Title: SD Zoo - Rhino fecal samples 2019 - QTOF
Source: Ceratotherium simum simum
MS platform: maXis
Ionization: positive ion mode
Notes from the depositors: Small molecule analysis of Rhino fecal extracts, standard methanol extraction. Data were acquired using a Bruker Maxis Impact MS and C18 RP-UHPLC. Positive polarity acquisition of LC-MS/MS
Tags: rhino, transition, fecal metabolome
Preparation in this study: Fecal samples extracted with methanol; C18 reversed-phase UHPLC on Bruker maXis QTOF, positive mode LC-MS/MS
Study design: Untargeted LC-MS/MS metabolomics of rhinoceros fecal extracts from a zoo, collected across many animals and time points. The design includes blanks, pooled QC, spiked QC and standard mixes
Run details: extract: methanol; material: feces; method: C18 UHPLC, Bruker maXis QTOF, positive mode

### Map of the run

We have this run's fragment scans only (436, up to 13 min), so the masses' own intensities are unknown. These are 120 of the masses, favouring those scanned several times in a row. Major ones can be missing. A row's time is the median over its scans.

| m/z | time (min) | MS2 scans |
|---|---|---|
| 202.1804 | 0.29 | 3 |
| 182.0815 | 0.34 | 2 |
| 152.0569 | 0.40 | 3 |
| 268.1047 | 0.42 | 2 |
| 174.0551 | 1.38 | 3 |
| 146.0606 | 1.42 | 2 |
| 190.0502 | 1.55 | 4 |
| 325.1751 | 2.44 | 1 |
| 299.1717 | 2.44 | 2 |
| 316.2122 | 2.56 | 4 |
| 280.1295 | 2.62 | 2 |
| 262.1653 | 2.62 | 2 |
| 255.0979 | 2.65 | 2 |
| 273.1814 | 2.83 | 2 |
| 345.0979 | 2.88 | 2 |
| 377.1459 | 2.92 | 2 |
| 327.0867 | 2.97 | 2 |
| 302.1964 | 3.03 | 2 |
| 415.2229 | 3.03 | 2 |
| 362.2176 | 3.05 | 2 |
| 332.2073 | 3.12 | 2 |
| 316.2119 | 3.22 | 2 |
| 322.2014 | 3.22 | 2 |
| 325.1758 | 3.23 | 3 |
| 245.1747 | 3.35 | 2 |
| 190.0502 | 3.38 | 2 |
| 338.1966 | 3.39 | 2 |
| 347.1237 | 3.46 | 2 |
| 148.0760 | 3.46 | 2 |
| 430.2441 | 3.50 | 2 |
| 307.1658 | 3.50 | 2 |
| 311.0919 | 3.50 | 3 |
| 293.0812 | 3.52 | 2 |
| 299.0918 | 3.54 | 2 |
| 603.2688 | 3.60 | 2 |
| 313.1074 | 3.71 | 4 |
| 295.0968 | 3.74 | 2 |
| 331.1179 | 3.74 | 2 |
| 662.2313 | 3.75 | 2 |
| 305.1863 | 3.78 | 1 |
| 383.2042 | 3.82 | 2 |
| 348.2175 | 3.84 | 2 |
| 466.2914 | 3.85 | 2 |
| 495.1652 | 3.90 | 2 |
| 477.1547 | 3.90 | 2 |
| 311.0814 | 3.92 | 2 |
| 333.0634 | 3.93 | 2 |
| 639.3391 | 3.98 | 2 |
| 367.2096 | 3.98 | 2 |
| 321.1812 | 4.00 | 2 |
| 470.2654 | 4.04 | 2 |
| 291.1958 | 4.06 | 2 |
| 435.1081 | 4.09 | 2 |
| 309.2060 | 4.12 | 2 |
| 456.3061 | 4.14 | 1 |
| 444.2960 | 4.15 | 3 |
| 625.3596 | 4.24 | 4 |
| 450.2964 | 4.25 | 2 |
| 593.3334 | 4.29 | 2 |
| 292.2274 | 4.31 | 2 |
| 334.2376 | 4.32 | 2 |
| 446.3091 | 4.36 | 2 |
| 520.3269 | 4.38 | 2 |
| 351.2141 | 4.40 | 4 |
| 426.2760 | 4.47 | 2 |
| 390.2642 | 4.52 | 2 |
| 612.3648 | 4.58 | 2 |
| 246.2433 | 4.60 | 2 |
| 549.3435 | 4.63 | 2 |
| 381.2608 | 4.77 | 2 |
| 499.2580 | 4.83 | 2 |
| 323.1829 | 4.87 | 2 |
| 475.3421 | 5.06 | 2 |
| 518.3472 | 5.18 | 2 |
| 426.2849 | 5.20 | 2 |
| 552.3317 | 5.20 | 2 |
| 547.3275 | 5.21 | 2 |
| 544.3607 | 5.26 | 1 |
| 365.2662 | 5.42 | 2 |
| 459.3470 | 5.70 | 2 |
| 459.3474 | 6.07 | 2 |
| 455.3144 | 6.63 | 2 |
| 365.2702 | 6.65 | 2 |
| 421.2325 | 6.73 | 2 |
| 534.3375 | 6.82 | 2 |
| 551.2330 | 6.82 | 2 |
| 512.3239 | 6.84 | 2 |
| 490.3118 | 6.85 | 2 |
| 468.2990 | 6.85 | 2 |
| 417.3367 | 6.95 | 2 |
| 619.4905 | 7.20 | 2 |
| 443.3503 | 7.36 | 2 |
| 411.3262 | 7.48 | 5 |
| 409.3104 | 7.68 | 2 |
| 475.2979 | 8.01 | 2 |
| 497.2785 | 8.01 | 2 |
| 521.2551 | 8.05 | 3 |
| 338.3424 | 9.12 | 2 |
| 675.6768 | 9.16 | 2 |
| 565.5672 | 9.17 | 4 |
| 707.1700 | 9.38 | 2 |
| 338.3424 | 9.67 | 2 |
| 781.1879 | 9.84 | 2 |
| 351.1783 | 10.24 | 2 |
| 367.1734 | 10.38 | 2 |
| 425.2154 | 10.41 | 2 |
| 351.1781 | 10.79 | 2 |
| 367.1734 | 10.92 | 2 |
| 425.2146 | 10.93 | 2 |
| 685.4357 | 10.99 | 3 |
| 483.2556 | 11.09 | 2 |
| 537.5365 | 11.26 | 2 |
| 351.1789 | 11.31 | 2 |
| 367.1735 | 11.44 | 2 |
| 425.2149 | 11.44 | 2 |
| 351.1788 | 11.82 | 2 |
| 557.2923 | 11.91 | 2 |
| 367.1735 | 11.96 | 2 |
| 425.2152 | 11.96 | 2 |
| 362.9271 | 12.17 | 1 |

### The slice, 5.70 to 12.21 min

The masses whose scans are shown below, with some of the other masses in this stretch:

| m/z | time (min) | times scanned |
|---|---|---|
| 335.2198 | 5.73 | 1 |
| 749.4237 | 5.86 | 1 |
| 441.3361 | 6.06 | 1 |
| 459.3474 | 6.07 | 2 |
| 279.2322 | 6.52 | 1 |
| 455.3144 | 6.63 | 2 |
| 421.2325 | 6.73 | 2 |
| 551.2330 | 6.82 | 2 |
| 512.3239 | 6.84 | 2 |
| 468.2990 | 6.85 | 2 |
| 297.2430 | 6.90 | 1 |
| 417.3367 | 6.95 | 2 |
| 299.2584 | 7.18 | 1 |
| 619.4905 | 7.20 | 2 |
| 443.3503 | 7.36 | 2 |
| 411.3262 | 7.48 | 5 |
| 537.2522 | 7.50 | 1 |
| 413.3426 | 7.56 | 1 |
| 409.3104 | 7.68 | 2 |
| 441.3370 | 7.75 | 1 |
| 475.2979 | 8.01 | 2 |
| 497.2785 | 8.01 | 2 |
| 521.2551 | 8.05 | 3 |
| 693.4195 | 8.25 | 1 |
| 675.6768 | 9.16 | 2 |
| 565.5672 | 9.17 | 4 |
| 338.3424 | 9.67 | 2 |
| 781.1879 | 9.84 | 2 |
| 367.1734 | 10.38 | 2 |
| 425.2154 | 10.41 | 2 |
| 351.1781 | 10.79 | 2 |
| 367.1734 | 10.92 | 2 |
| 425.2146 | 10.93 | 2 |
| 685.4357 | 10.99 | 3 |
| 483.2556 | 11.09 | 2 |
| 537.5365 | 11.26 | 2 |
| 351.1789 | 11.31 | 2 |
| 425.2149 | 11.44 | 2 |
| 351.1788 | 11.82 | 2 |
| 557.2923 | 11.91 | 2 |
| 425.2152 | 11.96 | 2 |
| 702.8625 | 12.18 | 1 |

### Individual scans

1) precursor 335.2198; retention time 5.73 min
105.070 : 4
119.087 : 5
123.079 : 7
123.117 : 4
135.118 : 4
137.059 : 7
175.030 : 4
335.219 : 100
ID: Likely formula C18H32O4 ([M+Na]+, ion C18H32NaO4+).
Fragment ions:
  335.219 = precursor
  137.059 = C6H10NaO2+
  135.118 = C10H15+
  123.117 = C9H15+
  123.079 = C6H12NaO+
  119.087 = C9H11+
  105.070 = C8H9+

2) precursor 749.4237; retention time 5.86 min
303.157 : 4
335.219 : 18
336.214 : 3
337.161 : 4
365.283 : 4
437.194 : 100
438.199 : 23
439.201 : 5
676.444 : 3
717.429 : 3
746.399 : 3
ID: Ranked ion formulas (unconfirmed): C39H61N2O12+ 0.11. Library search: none.

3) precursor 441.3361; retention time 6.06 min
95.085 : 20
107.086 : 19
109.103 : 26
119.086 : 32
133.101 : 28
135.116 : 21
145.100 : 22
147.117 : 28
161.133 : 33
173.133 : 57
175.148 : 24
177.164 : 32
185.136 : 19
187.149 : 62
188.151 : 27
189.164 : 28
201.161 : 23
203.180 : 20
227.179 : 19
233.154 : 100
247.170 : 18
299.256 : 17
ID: The ion is C29H45O3+.
Fragment ions:
  247.170 = C16H23O2+
  233.154 = C15H21O2+
  203.180 = C15H23+
  189.164 = C14H21+
  187.149 = C14H19+
  177.164 = C13H21+
  175.148 = C13H19+
  173.133 = C13H17+
  161.133 = C12H17+
  147.117 = C11H15+
  133.101 = C10H13+
  119.086 = C9H11+
  107.086 = C8H11+
  95.085 = C7H11+

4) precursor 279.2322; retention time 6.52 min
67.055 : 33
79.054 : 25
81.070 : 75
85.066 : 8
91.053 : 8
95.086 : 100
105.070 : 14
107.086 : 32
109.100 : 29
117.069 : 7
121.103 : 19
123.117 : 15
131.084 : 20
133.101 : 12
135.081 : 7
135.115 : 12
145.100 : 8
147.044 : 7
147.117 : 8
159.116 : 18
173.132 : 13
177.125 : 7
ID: Probably FA 18:3, C18H30O2, as [M+H]+.
Fragment ions:
  147.117 = C11H15+
  135.081 = C9H11O+
  123.117 = C9H15+
  107.086 = C8H11+
  105.070 = C8H9+
  95.086 = C7H11+
  85.066 = C5H9O+
  81.070 = C6H9+
  79.054 = C6H7+
  67.055 = C5H7+

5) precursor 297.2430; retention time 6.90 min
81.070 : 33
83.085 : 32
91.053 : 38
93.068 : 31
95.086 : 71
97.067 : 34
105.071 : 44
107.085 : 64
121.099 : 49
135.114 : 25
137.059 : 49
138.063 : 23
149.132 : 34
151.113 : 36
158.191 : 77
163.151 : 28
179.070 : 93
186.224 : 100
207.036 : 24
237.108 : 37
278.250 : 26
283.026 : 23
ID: The ion is C18H33O3+. Some main peaks are unassigned, so the spectrum may be mixed.

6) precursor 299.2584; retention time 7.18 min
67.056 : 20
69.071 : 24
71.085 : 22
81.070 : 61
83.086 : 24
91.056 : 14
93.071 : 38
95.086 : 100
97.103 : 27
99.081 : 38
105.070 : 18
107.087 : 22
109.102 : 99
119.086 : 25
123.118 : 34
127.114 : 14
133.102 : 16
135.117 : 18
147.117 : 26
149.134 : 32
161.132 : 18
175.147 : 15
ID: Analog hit: FA 18:2;O | [M+H]+ | delta +2.0157 | +H2. Likely C18H34O3, observed as [M+H]+. Likely change: two more hydrogens (a reduced form). The link is tentative.
Fragment ions:
  161.132 = C12H17+
  149.134 = C11H17+
  147.117 = C11H15+
  135.117 = C10H15+
  133.102 = C10H13+
  123.118 = C9H15+
  119.086 = C9H11+
  109.102 = C8H13+
  107.087 = C8H11+
  105.070 = C8H9+
  99.081 = C6H11O+
  97.103 = C7H13+
  95.086 = C7H11+
  93.071 = C7H9+
  83.086 = C6H11+
  81.070 = C6H9+
  71.085 = C5H11+
  69.071 = C5H9+

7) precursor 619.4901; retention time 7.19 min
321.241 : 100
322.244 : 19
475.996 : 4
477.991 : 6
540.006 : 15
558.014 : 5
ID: Comes out with scan 6, and the two masses fit one molecule, C18H34O3, as [M+H]+ there and [2M+Na]+ here. That would make the ion C36H68NaO6+.
Fragment ions:
  321.241 = C18H34NaO3+

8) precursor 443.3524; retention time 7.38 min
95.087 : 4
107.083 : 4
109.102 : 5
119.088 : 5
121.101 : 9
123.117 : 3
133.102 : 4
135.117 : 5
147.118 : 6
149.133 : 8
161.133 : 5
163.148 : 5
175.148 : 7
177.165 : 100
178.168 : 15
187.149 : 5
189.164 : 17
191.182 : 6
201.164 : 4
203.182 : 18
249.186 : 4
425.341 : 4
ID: The ion is C29H47O3+.
Fragment ions:
  249.186 = C16H25O2+
  201.164 = C15H21+
  189.164 = C14H21+
  187.149 = C14H19+
  177.165 = C13H21+
  175.148 = C13H19+
  163.148 = C12H19+
  161.133 = C12H17+
  149.133 = C11H17+
  147.118 = C11H15+
  135.117 = C10H15+
  121.101 = C9H13+
  109.102 = C8H13+

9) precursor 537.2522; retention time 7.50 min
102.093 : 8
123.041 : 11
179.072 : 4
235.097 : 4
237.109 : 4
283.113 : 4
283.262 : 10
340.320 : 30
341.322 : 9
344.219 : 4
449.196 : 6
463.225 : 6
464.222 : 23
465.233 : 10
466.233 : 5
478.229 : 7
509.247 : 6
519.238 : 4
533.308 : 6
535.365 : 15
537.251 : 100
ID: Best ion formula, uncertain: C32H33N4O4+. This scan alone may not settle the call.

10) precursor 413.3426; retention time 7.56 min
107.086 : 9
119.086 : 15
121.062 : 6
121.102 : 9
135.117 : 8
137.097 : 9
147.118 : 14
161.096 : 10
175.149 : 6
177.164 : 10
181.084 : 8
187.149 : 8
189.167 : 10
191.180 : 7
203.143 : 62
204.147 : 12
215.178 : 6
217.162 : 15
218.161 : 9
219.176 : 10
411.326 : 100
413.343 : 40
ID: Likely formula C28H44O2 ([M+H]+, ion C28H45O2+).

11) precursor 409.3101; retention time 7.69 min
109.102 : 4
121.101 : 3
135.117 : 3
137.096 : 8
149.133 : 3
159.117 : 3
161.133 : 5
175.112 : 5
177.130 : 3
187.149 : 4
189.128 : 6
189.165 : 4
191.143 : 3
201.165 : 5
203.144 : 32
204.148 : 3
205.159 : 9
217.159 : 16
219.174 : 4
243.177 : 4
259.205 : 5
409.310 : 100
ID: Likely formula C28H40O2 ([M+H]+, ion C28H41O2+).
Fragment ions:
  409.310 = precursor
  217.159 = C15H21O+
  205.159 = C14H21O+
  203.144 = C14H19O+
  201.165 = C15H21+
  191.143 = C13H19O+
  189.165 = C14H21+
  189.128 = C13H17O+
  187.149 = C14H19+
  175.112 = C12H15O+
  161.133 = C12H17+
  159.117 = C12H15+
  149.133 = C11H17+
  137.096 = C9H13O+
  135.117 = C10H15+
  121.101 = C9H13+
  109.102 = C8H13+
Chance of each structure for C28H40O2 [M+H]+:
  CC1CC(=O)CC2(C)C1CCC1(C)C2CC=C2C3=C(CCC(C)(C)C3=O)CCC21C 25%
  CC1(C)CC(=O)C2=C(C1)C1=CCC3C(C)(CCC4C(C)(C)C(=O)CCC43C)C1CC2 13%
  not listed 62%

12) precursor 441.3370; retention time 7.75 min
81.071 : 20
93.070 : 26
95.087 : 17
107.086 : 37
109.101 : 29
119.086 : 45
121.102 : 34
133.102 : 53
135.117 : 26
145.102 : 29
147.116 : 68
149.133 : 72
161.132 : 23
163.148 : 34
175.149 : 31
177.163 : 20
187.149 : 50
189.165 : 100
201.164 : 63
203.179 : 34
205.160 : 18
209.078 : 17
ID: The ion is C29H45O3+.
Fragment ions:
  205.160 = C14H21O+
  203.179 = C15H23+
  201.164 = C15H21+
  189.165 = C14H21+
  187.149 = C14H19+
  175.149 = C13H19+
  163.148 = C12H19+
  161.132 = C12H17+
  149.133 = C11H17+
  147.116 = C11H15+
  145.102 = C11H13+
  135.117 = C10H15+
  133.102 = C10H13+
  121.102 = C9H13+
  119.086 = C9H11+
  109.101 = C8H13+
  107.086 = C8H11+
  93.070 = C7H9+
  81.071 = C6H9+

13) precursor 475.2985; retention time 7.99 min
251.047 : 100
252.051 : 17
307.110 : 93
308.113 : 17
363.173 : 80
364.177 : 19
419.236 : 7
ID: Likely formula C28H43O4P ([M+H]+, ion C28H44O4P+).
Fragment ions:
  419.236 = C24H36O4P+ (loss of C4H8)
  363.173 = C20H28O4P+
  307.110 = C16H20O4P+
  251.047 = C12H12O4P+

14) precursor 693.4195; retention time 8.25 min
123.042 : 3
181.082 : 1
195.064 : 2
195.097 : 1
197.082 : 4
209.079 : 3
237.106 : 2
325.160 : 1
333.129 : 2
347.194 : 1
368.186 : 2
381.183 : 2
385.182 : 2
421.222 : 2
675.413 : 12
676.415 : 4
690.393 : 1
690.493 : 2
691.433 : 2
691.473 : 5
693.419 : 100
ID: Best ion formula, uncertain: C36H62NaO11+.
Fragment ions:
  693.419 = precursor
  675.413 = C36H60NaO10+ (loss of H2O)
  368.186 = C19H28O7+•
  325.160 = C24H21O+
  209.079 = C9H14NaO4+
  197.082 = C10H13O4+
  195.064 = C8H12NaO4+
  123.042 = C5H8NaO2+

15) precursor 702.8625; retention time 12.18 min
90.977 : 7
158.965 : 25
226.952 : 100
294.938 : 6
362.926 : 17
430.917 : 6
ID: Likely salt cluster ion. This scan alone may not settle the call.

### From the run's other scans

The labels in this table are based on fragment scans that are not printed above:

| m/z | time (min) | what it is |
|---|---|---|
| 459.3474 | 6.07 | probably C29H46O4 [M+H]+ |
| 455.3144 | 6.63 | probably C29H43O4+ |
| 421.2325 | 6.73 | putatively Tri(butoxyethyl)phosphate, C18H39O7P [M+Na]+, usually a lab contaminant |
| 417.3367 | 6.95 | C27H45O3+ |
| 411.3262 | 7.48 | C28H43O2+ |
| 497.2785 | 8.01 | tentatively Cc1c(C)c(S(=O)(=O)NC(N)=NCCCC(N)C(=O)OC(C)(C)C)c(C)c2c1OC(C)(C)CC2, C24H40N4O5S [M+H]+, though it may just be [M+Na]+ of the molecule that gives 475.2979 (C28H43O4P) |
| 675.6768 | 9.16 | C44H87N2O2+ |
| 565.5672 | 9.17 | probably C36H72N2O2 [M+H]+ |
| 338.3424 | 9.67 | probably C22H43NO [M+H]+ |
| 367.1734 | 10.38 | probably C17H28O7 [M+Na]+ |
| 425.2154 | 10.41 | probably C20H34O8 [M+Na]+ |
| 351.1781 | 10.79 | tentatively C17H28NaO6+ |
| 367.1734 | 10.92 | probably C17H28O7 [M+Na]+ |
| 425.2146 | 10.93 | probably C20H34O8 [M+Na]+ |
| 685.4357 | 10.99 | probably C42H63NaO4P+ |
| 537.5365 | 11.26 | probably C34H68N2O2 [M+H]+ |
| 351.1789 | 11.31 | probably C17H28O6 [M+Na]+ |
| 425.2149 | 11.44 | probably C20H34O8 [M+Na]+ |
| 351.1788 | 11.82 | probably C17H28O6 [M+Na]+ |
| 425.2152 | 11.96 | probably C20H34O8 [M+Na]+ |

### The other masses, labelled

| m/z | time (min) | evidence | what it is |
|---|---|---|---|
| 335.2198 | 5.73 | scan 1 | probably C18H32O4 [M+Na]+ |
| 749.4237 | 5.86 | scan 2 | no label |
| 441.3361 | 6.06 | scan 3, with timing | probably [M+H-H2O]+ of the molecule that gives 459.3474 (C29H46O4) |
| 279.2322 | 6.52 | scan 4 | likely FA 18:3, C18H30O2 [M+H]+ |
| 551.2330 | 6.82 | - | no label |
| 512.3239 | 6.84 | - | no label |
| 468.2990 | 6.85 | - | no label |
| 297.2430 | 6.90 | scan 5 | probably C18H33O3+ (the spectrum may be mixed) |
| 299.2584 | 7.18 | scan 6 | probably C18H34O3 [M+H]+ |
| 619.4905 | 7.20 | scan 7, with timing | probably [2M+Na]+ of the molecule that gives 299.2584 (C18H34O3) |
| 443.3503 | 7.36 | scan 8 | C29H47O3+ |
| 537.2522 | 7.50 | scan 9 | tentatively C32H33N4O4+ |
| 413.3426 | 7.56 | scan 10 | probably C28H44O2 [M+H]+ |
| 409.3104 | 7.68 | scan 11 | probably C28H40O2 [M+H]+ |
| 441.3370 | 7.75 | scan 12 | C29H45O3+ |
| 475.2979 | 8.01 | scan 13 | probably C28H43O4P [M+H]+ |
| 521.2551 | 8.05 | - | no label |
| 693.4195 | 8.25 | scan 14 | tentatively C36H62NaO11+ |
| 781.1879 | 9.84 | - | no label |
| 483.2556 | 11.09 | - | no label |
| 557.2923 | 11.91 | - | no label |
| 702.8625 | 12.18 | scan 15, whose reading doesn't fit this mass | no label |

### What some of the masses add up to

- At 6.07 min, 2 masses probably come from one molecule, C29H46O4: 459.3474 [M+H]+ and 441.3361 [M+H-H2O]+.
- At 7.18 min, 2 masses probably come from one molecule, C18H34O3: 299.2584 [M+H]+ and 619.4905 [2M+Na]+.